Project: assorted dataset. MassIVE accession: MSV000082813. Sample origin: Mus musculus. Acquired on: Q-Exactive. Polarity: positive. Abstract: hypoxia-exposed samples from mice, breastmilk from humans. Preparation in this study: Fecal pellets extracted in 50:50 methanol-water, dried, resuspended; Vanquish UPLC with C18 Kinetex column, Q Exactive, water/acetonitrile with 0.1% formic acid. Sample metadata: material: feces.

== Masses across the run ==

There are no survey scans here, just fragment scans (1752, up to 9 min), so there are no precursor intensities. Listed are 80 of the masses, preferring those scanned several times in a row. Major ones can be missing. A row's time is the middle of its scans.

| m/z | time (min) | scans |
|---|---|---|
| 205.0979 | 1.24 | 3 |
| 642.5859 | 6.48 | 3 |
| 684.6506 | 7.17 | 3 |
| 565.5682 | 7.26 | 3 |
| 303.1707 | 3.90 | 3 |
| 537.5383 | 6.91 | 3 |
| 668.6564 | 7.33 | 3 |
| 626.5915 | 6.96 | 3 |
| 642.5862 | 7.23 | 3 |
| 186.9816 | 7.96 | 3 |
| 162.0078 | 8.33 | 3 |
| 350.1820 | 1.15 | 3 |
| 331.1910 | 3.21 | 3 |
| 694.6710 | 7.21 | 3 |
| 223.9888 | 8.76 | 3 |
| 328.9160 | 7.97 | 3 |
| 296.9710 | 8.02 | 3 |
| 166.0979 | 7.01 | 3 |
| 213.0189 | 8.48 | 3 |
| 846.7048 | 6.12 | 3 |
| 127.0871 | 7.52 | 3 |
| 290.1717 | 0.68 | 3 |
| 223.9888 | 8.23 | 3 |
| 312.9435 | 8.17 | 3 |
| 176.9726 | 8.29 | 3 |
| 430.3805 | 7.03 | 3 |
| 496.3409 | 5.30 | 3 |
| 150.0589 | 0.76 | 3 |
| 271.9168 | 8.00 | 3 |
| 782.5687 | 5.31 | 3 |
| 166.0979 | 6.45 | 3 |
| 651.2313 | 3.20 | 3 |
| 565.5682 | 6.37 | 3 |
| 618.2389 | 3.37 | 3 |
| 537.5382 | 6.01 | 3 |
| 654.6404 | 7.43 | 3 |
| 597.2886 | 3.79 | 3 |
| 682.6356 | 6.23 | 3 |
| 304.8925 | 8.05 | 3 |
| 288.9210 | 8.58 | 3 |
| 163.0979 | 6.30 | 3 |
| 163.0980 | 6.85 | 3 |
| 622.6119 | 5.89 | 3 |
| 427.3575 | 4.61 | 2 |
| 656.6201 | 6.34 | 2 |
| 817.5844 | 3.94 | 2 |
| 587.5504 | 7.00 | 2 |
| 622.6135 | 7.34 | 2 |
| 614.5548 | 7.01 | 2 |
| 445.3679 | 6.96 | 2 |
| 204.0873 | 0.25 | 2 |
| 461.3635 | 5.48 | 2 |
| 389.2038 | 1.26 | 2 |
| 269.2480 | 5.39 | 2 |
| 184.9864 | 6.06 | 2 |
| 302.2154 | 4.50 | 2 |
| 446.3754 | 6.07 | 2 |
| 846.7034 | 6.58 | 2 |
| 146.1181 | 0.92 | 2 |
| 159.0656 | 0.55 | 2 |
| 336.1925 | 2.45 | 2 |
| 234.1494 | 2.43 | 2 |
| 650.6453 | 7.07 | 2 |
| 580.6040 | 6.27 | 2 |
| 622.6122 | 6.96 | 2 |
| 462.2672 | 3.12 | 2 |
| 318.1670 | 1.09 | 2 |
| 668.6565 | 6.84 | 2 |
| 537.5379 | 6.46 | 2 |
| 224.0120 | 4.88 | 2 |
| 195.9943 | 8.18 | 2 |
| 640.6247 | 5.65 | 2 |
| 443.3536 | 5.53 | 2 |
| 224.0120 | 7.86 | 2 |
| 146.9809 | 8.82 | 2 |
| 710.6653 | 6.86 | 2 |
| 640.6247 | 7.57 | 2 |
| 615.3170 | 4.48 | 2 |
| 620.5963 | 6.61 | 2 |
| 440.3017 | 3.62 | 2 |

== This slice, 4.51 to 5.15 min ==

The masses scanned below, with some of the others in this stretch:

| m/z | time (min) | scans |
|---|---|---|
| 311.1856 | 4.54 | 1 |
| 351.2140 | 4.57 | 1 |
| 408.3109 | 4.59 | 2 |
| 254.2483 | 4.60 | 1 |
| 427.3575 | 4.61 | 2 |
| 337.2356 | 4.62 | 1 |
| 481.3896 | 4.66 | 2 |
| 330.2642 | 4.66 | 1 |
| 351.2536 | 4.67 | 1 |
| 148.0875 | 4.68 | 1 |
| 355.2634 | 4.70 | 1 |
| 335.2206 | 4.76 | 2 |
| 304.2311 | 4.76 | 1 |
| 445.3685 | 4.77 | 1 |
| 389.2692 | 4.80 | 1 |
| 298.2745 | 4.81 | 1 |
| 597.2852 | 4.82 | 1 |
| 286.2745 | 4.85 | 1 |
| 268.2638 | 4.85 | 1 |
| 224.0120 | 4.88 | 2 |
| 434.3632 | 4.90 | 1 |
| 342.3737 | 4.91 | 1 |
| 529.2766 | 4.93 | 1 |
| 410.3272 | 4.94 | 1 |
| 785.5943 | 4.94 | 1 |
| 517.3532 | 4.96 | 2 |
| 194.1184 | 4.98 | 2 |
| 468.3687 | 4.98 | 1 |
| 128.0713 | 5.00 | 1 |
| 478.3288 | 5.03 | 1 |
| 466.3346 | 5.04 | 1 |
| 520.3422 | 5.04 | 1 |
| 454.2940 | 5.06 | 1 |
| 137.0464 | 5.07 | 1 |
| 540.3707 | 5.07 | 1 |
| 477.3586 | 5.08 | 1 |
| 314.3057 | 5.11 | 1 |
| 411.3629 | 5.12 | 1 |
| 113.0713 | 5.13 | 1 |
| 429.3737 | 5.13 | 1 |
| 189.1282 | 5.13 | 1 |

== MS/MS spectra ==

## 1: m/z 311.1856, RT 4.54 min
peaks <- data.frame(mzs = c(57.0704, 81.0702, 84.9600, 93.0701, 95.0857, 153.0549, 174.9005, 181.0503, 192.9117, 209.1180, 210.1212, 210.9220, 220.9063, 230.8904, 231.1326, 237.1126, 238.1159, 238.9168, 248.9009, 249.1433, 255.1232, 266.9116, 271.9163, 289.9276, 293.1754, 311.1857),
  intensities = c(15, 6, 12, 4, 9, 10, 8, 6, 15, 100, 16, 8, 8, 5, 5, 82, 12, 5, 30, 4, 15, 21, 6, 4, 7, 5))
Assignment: Neutral losses: C4H8 to 255.1232. Ion C17H27O5+, likely [M+H]+ of C17H26O5; structure open. This scan alone may not settle the call. Confidence 0.83.

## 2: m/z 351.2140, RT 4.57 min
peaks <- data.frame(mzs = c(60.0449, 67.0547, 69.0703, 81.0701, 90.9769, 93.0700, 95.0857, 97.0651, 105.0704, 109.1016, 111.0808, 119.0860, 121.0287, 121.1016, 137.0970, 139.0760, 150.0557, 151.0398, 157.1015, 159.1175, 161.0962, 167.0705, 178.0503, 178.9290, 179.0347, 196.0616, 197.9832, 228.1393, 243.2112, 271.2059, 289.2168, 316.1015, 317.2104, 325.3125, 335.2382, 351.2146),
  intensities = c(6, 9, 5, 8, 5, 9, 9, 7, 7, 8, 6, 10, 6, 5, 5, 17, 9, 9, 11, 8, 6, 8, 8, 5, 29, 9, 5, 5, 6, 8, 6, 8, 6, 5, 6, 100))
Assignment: Ion formula probably C18H32NaO5+. This scan alone may not settle the call. Confidence 0.67.

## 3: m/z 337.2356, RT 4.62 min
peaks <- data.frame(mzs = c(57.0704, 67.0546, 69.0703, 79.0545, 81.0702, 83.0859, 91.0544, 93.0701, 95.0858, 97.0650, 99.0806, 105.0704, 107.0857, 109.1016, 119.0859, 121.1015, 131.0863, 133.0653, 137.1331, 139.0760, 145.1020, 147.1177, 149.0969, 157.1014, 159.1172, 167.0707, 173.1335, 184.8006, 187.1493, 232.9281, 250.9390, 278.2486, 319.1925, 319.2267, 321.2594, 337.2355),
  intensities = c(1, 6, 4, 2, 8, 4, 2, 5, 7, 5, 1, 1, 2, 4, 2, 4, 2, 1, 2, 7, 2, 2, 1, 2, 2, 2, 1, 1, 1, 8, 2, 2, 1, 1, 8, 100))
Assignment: Ion C18H34NaO4+, likely [M+Na]+ of C18H34O4; structure open. This ion alone may not settle the call. Confidence 0.91.

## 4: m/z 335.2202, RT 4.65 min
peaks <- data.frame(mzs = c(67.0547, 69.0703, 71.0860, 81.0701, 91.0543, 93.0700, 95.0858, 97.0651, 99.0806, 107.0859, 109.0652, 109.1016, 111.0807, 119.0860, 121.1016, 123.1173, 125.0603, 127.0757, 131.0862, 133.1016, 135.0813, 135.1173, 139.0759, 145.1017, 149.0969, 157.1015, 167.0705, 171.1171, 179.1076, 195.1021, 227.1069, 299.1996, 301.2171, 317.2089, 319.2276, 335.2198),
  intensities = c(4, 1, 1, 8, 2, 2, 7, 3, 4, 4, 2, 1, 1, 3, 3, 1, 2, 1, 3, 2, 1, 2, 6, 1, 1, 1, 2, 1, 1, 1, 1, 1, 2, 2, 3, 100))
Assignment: Neutral losses: H2O to 317.2089, 2 H2O to 299.1996. Ion C18H32NaO4+, likely [M+Na]+ of C18H32O4; structure open. This scan alone may not settle the call. Confidence 0.78.

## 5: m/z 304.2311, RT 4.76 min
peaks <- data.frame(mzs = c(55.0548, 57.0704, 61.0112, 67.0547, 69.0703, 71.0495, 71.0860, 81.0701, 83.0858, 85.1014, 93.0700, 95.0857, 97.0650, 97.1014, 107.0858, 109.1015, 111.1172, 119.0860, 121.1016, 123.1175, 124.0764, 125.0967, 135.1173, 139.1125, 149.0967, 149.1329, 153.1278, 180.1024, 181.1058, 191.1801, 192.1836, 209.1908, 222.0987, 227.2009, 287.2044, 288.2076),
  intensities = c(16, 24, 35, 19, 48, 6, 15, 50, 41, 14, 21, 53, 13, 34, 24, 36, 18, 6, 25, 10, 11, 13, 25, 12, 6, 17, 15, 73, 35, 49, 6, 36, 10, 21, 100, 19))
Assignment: Neutral losses: NH3 to 287.2044. Ion formula probably C16H34NO2S+. This scan alone may not settle the call. Confidence 0.90.

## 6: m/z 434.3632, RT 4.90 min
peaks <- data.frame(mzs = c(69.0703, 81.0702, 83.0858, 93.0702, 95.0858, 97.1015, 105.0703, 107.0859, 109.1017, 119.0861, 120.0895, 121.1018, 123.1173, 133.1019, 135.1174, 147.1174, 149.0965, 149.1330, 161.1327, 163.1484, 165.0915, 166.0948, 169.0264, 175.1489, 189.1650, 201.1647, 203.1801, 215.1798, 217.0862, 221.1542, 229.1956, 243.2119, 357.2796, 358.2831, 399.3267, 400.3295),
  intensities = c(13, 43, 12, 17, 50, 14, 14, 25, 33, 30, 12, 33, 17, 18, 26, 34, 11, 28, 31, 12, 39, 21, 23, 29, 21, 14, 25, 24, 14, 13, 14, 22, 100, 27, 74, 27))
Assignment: Neutral losses: H2O + NH3 to 399.3267. Assigned ions: 399.3267 C27H43O2+, 357.2796 C24H37O2+. Ion C27H48NO3+, likely [M+NH4]+ of C27H44O3; structure open. Confidence 0.74. Class: Steroids and steroid derivatives.

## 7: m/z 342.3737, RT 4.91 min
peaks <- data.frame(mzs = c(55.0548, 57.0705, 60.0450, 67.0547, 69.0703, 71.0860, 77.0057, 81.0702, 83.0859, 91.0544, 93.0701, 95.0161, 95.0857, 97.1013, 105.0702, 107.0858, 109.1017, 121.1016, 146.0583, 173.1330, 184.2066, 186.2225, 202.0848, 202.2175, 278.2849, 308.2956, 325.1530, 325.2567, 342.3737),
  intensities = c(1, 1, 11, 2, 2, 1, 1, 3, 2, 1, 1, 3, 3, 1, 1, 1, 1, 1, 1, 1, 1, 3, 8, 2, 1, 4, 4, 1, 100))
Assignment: Ion C22H48NO+, likely [M]+ of C22H48NO; structure open. Confidence 0.79.
Chance of each structure for C22H48NO [M]+: CCCCCCCCCC[N+](C)(C)CCCCCCCCCCO (in silico) (0.19); not listed (0.81)

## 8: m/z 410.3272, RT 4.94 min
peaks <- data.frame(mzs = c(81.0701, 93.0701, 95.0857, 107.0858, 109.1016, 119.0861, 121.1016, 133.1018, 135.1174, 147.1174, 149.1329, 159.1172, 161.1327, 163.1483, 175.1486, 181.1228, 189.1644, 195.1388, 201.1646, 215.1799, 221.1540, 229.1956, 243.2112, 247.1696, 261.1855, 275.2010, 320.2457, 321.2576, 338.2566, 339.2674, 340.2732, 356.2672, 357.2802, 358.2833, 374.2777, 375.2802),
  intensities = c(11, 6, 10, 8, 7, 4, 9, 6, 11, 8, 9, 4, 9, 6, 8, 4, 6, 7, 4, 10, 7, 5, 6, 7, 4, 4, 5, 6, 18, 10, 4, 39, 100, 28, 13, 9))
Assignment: Fragment formulas: 357.2802 C24H37O2+, 215.1799 C16H23+, 135.1174 C10H15+, 81.0701 C6H9+. [M+NH4]+ of C24H40O4; probably Deoxycholic acid, CC(CCC(=O)O)C1CCC2C3CCC4CC(O)CCC4(C)C3CC(O)C12C or a near isomer. Confidence 0.83. Class: Steroids and steroid derivatives.
Chance of each structure for C24H40O4 [M+NH4]+: Deoxycholic acid, CC(CCC(=O)O)C1CCC2C3CCC4CC(O)CCC4(C)C3CC(O)C12C (0.20); Hyodeoxycholic acid, CC(CCC(=O)O)C1CCC2C3CC(O)C4CC(O)CCC4(C)C3CCC12C (0.08); ChenoDeoxyCholic acid, CC(CCC(=O)O)C1CCC2C3C(O)CC4CC(O)CCC4(C)C3CCC12C (0.08); CC(CCC(=O)O)C1CCC2C3CCC4CC(O)CCC4(C)C3C(O)CC12C (0.04); 11beta,12beta-Dihydroxy-5beta-cholan-24-oic Acid, CC(CCC(=O)O)C1CCC2C3CCC4CCCCC4(C)C3C(O)C(O)C12C (0.04); not listed (0.56)

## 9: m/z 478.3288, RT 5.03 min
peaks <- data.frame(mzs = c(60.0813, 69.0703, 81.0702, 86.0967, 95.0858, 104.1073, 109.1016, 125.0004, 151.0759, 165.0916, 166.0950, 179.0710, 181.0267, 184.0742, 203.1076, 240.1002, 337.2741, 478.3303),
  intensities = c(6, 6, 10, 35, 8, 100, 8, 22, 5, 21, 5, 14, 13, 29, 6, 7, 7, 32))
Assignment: Fragment formulas: 104.1073 C5H14NO+, 86.0967 C5H12N+. Ion C24H49NO6P+, likely [M+H]+ of C24H48NO6P; structure open. Confidence 0.90. Class: Glycerophospholipids.

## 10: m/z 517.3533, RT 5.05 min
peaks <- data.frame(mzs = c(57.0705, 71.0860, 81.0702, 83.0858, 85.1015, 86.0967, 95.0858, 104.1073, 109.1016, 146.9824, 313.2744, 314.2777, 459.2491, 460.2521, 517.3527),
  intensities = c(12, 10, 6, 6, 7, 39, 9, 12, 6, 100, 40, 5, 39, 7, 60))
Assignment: By mass alone: 104.1073 C5H14NO+, 95.0858 C7H11+, 86.0967 C5H12N+, 71.0860 C5H11+, 57.0705 C4H9+. No confident formula. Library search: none.

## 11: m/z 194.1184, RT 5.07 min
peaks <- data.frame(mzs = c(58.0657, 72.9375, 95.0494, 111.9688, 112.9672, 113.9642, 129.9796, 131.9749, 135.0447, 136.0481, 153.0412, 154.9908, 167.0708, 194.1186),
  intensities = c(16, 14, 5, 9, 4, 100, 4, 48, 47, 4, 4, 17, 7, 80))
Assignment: Neutral losses: C3H9N to 135.0447. Assigned ions: 135.0447 C8H7O2+, 95.0494 C6H7O+, 58.0657 C3H8N+. Ion formula probably C11H16NO2+. Some main peaks are unassigned, so the spectrum may be mixed.

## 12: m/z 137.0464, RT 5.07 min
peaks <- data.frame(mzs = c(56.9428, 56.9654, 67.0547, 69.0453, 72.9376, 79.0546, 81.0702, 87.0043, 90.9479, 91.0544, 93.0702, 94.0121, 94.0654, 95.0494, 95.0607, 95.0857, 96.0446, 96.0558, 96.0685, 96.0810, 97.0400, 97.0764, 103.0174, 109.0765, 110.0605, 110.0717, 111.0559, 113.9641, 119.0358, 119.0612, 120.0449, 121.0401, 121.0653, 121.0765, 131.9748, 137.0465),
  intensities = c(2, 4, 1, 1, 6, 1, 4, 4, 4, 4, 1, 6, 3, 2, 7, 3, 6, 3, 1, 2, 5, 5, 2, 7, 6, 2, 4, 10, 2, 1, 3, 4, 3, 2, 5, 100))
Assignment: Neutral losses: H2O to 119.0358. Ion formula probably C5H5N4O+. This scan alone may not settle the call.

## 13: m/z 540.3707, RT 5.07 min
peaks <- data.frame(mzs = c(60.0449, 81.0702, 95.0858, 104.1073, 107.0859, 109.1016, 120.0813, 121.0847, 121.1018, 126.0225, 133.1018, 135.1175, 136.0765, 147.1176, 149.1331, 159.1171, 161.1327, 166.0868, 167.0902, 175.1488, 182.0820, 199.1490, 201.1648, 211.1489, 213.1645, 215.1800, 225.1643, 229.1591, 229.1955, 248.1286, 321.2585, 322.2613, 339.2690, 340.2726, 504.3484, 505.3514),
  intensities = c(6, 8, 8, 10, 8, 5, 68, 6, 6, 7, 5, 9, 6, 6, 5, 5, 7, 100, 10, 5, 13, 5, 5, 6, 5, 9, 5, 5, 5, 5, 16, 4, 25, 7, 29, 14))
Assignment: Fragment formulas: 504.3484 C33H46NO3+, 339.2690 C24H35O+, 166.0868 C9H12NO2+, 120.0813 C8H10N+. Likely Phe-DCA, CC(CCC(=O)NC(Cc1ccccc1)C(=O)O)C1CCC2C3CCC4CC(O)CCC4(C)C3CC(O)C12C (C33H49NO5, [M+H]+). Confidence 0.71. Class: Steroids and steroid derivatives.
Chance of each structure for C33H49NO5 [M+H]+: Phe-DCA, CC(CCC(=O)NC(Cc1ccccc1)C(=O)O)C1CCC2C3CCC4CC(O)CCC4(C)C3CC(O)C12C (0.71); Phenylalanine conjugated chenodeoxycholic acid, CC(CCC(=O)NC(Cc1ccccc1)C(=O)O)C1CCC2C3C(O)CC4CC(O)CCC4(C)C3CCC12C (0.04); not listed (0.25)

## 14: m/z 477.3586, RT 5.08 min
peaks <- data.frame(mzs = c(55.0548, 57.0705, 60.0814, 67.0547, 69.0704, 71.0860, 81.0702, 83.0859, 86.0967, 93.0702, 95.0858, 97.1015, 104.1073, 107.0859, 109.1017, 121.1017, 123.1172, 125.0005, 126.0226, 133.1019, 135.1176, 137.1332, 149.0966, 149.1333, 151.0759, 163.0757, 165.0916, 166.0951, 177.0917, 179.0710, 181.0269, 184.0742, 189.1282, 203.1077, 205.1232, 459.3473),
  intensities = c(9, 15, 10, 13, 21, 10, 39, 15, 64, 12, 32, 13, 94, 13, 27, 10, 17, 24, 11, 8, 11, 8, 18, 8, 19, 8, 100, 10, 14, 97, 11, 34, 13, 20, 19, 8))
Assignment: By mass alone: 109.1017 C8H13+, 104.1073 C5H14NO+, 95.0858 C7H11+, 86.0967 C5H12N+, 81.0702 C6H9+. Possible markers: 104.1073 (choline). No confident formula. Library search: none.

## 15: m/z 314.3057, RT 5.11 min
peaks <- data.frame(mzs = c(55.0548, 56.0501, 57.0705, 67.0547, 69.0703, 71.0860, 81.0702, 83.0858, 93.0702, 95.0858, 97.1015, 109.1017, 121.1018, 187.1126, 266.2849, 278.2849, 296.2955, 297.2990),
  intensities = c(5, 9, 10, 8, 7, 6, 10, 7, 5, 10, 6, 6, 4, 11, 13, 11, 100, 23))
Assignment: Neutral losses: H2O to 296.2955, 2 H2O to 278.2849. Assigned product ions: 296.2955 C19H38NO+, 278.2849 C19H36N+, 266.2849 C18H36N+, 95.0858 C7H11+, 81.0702 C6H9+, 57.0705 C4H9+. [M+H]+ of C19H39NO2; a weak lead is 3-aminononadec-5-ene-1,4-diol, CCCCCCCCCCCCCC=CC(O)C(N)CCO or something close to it. Confidence 0.51.

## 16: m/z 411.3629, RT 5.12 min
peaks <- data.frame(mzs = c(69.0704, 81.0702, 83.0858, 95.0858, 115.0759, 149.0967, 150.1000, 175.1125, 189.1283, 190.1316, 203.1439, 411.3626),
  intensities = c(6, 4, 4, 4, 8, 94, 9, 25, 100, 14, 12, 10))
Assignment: Assigned ions: 189.1283 C13H17O+, 149.0967 C10H13O+. [M+H]+ of C29H46O; a weak lead is CC(C)=CCCC(C)CCCC(C)=CCCC1(C)CCc2cc(C)c(C)c(C)c2O1 or something close to it. Confidence 0.51. Class: Prenol lipids.
Chance of each structure: CC(C)=CCCC(C)CCCC(C)=CCCC1(C)CCc2cc(C)c(C)c(C)c2O1 as [M+H]+ (0.09); CC(C)=CCCC(C)CCCC(C)CCCC1(C)CCc2c(C)c(O)c(C)c(C)c2O1 as [M+H-H2O]+ (0.06); CC(C)=CCCC(C)CCCC(C)=CCCC1(C)CCc2c(C)cc(C)c(C)c2O1 as [M+H]+ (in silico) (0.03); not listed (0.82)

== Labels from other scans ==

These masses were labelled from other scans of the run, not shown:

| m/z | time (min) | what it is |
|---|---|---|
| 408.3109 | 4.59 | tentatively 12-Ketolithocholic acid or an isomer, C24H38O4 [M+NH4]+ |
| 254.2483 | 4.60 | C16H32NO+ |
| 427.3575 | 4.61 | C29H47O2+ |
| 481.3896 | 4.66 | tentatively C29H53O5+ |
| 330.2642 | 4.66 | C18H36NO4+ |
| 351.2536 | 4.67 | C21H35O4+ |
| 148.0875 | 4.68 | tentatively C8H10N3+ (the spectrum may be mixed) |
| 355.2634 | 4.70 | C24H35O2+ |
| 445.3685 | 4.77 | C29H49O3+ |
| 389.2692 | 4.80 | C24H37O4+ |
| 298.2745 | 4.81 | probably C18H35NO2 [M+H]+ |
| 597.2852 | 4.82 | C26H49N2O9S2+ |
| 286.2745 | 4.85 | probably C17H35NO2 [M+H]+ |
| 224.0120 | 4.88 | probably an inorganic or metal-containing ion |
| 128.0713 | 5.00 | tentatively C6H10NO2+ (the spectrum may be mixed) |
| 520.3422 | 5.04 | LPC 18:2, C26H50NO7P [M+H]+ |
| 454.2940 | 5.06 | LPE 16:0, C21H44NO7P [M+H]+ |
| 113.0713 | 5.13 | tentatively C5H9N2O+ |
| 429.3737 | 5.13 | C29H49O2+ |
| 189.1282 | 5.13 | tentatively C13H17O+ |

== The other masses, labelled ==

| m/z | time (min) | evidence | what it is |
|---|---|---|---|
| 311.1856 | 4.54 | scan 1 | probably C17H26O5 [M+H]+ |
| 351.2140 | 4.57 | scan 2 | tentatively C18H32NaO5+ |
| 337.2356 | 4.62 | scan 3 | probably C18H34O4 [M+Na]+ |
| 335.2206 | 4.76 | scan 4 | probably C18H32O4 [M+Na]+ |
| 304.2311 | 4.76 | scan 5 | tentatively C16H34NO2S+ |
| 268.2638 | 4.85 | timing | probably [M+H-H2O]+ of the molecule that gives 286.2745 (C17H35NO2) |
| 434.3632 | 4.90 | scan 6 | probably C27H44O3 [M+NH4]+ |
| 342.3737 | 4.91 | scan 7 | probably C22H48NO [M]+ |
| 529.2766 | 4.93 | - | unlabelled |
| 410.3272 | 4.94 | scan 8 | likely Deoxycholic acid or an isomer, C24H40O4 [M+NH4]+ |
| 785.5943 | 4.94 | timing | probably [2M+H]+ of the molecule that gives 410.3272 (likely Deoxycholic acid or an isomer) |
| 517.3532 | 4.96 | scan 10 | unlabelled |
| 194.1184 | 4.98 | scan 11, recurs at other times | tentatively C11H16NO2+ (the spectrum may be mixed) (perhaps background, or a peak's tail) |
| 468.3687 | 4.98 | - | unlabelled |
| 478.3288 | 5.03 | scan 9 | probably C24H48NO6P [M+H]+ |
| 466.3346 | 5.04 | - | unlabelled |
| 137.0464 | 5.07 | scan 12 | tentatively C5H5N4O+ |
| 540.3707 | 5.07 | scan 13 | likely Phe-DCA, C33H49NO5 [M+H]+ |
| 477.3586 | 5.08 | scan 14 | unlabelled |
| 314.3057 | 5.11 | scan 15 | tentatively 3-aminononadec-5-ene-1,4-diol or an isomer, C19H39NO2 [M+H]+ |
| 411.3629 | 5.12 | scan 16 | tentatively CC(C)=CCCC(C)CCCC(C)=CCCC1(C)CCc2cc(C)c(C)c(C)c2O1 or an isomer, C29H46O [M+H]+ |

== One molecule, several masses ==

- At 4.85 min, 2 masses probably come from one molecule, C17H35NO2: 286.2745 [M+H]+ and 268.2638 [M+H-H2O]+.
- At 4.94 min, 2 masses probably come from one molecule, likely Deoxycholic acid or an isomer (C24H40O4): 410.3272 [M+NH4]+ and 785.5943 [2M+H]+.